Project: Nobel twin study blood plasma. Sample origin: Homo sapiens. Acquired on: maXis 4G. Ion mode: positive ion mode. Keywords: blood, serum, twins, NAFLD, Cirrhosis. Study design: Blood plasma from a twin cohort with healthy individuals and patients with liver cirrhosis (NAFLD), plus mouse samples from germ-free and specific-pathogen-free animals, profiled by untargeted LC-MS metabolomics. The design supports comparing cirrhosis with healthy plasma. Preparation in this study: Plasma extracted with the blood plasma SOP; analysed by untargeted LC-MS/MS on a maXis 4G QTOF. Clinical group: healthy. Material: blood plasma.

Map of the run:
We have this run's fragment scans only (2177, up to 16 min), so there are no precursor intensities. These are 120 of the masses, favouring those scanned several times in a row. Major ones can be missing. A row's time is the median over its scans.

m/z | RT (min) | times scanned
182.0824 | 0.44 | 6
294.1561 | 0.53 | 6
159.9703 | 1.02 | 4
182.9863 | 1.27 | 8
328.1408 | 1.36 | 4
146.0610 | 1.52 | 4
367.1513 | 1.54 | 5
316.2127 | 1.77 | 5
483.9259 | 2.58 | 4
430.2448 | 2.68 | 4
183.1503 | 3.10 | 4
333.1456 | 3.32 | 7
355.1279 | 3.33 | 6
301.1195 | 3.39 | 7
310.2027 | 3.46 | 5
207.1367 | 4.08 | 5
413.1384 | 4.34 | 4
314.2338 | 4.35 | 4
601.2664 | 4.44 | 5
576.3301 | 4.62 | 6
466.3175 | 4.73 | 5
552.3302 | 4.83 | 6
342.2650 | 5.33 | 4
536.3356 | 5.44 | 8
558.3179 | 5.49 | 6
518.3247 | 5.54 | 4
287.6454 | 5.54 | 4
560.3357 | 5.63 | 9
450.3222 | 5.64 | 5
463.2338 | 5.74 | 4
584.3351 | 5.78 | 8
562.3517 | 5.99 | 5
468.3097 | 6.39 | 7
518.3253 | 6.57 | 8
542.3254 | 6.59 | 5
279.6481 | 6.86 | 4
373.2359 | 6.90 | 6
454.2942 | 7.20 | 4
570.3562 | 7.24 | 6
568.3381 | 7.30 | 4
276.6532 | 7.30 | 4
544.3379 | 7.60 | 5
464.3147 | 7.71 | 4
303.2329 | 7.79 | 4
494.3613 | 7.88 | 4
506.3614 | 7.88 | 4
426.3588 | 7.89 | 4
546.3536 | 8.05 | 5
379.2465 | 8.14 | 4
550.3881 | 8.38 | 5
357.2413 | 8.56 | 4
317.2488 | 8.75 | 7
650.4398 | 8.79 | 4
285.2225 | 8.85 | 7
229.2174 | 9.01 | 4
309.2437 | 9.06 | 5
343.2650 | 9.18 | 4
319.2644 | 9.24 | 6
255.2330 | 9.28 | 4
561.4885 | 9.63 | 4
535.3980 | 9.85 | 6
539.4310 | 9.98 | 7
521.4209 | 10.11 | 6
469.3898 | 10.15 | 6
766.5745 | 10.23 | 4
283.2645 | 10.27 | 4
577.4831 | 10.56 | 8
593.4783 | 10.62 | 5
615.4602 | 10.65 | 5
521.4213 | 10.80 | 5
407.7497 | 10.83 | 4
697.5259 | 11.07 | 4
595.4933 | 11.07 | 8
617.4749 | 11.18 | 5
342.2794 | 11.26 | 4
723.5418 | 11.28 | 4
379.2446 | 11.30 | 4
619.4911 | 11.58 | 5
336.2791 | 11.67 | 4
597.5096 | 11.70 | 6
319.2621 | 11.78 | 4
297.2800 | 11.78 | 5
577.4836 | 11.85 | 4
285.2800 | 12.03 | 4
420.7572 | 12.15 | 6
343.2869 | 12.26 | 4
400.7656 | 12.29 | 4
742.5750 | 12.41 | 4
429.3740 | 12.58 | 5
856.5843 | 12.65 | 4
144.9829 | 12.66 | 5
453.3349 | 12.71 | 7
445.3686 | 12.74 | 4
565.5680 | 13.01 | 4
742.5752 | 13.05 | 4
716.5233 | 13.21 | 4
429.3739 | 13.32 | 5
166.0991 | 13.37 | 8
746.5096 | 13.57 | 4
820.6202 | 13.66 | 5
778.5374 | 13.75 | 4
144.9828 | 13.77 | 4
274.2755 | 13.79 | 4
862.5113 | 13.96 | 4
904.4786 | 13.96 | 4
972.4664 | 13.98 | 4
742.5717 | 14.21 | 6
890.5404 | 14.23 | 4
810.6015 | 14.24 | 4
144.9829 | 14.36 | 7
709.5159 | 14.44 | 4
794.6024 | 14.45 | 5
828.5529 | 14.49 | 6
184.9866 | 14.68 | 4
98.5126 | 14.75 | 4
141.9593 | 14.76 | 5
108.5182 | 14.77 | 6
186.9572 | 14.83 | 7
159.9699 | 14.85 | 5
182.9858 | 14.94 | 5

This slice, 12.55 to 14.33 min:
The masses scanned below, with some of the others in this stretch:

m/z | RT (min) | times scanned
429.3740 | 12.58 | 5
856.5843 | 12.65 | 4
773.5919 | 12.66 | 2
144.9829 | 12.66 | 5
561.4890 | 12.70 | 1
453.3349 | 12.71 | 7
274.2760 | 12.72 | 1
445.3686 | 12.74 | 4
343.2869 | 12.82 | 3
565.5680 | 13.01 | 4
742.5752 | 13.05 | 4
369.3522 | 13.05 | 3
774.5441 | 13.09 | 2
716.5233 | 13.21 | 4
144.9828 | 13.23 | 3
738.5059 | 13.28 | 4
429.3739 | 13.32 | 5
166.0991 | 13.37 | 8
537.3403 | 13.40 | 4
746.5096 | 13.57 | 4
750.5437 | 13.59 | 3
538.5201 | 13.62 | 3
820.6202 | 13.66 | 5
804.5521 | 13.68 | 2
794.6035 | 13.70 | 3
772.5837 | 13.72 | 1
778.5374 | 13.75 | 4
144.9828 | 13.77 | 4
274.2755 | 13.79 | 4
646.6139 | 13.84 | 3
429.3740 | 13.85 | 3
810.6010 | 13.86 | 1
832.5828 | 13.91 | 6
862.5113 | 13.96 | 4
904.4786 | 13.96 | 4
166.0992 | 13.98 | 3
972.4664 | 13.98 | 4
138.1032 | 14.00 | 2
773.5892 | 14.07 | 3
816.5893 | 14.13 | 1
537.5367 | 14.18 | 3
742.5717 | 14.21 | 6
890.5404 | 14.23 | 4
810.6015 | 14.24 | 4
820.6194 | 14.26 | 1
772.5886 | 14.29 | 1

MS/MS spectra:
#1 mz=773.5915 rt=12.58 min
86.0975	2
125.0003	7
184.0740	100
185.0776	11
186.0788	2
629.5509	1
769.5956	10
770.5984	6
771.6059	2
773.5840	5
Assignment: Ion formula probably C43H83NO8P+.

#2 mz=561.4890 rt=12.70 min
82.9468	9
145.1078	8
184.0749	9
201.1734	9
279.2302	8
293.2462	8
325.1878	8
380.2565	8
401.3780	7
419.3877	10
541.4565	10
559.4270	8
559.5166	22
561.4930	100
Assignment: No confident formula. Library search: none.

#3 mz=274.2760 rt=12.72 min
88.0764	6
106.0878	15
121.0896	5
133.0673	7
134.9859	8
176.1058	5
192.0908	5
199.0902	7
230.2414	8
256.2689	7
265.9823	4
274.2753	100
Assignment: Ion formula probably C16H36NO2+. This scan alone may not settle the call.

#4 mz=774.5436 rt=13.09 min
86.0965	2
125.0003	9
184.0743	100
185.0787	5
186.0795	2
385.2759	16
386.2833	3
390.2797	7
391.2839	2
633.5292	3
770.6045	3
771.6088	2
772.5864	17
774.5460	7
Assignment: Ion formula probably C45H77NO7P+. (p = 0.80). Class: Glycerophospholipids.
Peak formulas, by exact mass:
  m/z 774.5460 precursor
  m/z 385.2759 C25H37O3+
  m/z 184.0743 C5H15NO4P+
  m/z 125.0003 C2H6O4P+

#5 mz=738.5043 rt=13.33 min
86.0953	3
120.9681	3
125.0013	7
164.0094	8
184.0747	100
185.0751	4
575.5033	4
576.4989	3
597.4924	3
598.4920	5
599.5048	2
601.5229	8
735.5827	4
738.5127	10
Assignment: Ion formula probably C39H74NNaO8P+. (p = 0.77).
Peak formulas, by exact mass:
  m/z 738.5127 precursor
  m/z 164.0094 C2H8NNaO4P+

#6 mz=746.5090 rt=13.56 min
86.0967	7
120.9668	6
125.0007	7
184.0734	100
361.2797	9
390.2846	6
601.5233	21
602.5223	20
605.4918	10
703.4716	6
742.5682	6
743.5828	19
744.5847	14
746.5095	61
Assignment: Mass differences fit C2H8NO4P to 605.4918. By mass alone: 86.0967 C5H12N+. No confident formula. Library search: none.

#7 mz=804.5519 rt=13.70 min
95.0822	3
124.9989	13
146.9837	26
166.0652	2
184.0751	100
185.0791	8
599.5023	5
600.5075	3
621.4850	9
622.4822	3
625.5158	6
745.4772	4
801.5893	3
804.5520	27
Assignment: Ion C46H79NO8P+, likely [M+H]+ of C46H78NO8P; structure open. (p = 0.87). Class: Glycerophospholipids. This scan alone may not settle the call.
Peak formulas, by exact mass:
  m/z 804.5520 precursor
  m/z 184.0751 C5H15NO4P+

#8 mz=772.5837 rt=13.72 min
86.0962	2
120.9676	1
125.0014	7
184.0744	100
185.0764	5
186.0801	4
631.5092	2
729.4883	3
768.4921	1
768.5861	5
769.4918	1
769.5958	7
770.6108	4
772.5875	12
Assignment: Ion formula probably C43H83NO8P+. (p = 0.87). Class: Glycerophospholipids. This scan alone may not settle the call.
Peak formulas, by exact mass:
  m/z 772.5875 precursor
  m/z 184.0744 C5H15NO4P+

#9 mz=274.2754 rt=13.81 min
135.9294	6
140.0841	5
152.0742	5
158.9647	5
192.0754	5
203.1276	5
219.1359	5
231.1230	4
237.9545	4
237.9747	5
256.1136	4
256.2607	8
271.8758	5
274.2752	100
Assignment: Ion formula probably C16H36NO2+. This scan alone may not settle the call.

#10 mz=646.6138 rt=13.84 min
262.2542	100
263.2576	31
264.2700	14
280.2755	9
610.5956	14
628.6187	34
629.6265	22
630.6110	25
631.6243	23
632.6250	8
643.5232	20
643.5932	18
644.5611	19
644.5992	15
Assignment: Ion C42H80NO3+, likely [M+H]+ of C42H79NO3; structure open. Some main peaks are unassigned, so the spectrum may be mixed.

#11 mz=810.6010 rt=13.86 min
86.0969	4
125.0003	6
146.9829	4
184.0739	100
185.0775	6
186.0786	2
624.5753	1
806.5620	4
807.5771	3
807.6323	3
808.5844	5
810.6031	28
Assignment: Ion C46H85NO8P+, likely [M+H]+ of C46H84NO8P; structure open. (p = 0.97). Class: Glycerophospholipids.
Peak formulas, by exact mass:
  m/z 810.6031 precursor
  m/z 184.0739 C5H15NO4P+
  m/z 125.0003 C2H6O4P+
  m/z 86.0969 C5H12N+

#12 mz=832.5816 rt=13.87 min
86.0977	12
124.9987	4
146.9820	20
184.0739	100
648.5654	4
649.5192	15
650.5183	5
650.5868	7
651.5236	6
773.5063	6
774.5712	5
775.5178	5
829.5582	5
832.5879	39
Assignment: Likely the lipid PC 40:7 (C48H82NO8P, [M+H]+). This scan alone may not settle the call. (p = 0.86).
Peak formulas, by exact mass:
  m/z 832.5879 precursor
  m/z 184.0739 C5H15NO4P+
  m/z 86.0977 C5H12N+

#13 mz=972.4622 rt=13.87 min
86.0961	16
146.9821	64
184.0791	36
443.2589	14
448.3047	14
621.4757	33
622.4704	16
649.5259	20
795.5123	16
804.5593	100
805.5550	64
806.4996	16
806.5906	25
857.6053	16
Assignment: By mass alone: 86.0961 C5H12N+. Often a marker: 86.0961 (leucine or isoleucine immonium); isomers are possible. No confident formula. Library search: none.

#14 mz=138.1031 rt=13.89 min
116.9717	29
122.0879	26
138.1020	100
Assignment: Ion formula probably C7H12N3+. This scan alone may not settle the call.

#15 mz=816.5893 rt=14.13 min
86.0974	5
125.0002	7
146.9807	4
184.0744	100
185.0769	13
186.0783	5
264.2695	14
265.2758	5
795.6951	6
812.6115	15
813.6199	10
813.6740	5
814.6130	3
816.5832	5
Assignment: Tentatively the lipid PC O-40:8 (C48H82NO7P, [M+H]+). (p = 0.58).
Peak formulas, by exact mass:
  m/z 264.2695 C18H34N+
  m/z 184.0744 C5H15NO4P+
  m/z 125.0002 C2H6O4P+
  m/z 86.0974 C5H12N+

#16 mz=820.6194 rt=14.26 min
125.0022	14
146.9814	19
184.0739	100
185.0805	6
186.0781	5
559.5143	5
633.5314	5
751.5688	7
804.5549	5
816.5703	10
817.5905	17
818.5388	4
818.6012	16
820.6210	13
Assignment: Likely the lipid PC O-40:6 (C48H86NO7P, [M+H]+). (p = 0.75).
Peak formulas, by exact mass:
  m/z 820.6210 precursor
  m/z 751.5688 C44H80O7P+
  m/z 185.0805 C9H13O4+
  m/z 184.0739 C5H15NO4P+

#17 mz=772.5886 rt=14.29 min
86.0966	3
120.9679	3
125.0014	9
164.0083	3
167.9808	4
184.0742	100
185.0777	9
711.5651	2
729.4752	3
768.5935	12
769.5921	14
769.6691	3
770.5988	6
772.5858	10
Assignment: Ion formula C43H83NO8P+; adduct and structure open. (p = 0.97). Class: Glycerophospholipids. This scan alone may not settle the call.
Peak formulas, by exact mass:
  m/z 772.5858 precursor
  m/z 184.0742 C5H15NO4P+
  m/z 125.0014 C2H6O4P+

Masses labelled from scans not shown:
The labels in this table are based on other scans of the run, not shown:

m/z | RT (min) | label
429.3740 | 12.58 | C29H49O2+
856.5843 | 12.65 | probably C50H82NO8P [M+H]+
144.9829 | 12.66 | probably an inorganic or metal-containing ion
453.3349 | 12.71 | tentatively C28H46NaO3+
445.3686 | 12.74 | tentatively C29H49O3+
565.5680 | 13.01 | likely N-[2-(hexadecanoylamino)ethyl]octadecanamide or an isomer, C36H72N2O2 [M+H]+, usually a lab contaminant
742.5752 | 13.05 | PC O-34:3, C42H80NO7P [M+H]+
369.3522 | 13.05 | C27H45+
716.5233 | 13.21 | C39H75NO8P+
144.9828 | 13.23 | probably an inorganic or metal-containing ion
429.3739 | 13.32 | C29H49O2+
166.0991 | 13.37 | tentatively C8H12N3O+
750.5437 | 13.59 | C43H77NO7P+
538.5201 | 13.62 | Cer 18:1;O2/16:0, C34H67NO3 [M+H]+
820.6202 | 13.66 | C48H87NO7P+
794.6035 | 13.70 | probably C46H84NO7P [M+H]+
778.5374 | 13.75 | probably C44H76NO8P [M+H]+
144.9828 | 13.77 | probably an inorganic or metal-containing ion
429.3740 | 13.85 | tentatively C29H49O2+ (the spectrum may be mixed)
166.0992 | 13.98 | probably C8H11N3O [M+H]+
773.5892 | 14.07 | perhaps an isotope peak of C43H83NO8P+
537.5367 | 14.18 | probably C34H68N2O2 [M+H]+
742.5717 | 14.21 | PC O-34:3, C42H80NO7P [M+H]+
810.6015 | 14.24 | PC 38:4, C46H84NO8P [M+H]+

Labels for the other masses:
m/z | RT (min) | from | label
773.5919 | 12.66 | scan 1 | perhaps an isotope peak of C43H83NO8P+
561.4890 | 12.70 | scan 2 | unknown
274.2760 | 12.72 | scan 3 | tentatively C16H36NO2+
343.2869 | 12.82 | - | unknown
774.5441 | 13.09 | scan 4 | tentatively C45H77NO7P+
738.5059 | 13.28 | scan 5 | tentatively C39H74NNaO8P+
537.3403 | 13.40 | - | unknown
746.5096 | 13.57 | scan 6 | unknown
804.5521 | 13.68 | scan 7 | probably C46H78NO8P [M+H]+
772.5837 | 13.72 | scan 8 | tentatively C43H83NO8P+
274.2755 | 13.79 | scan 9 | tentatively C16H36NO2+
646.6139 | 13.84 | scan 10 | probably C42H79NO3 [M+H]+ (the spectrum may be mixed)
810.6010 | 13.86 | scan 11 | probably C46H84NO8P [M+H]+
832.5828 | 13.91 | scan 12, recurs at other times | likely PC 40:7, C48H82NO8P [M+H]+ (perhaps background, or a peak's tail)
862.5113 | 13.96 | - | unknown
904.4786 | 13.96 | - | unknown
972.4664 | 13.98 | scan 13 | unknown
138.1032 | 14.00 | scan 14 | tentatively C7H12N3+
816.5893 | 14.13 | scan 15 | tentatively PC O-40:8, C48H82NO7P [M+H]+
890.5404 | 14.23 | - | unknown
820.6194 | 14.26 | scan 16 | likely PC O-40:6, C48H86NO7P [M+H]+
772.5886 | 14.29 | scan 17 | probably C43H83NO8P+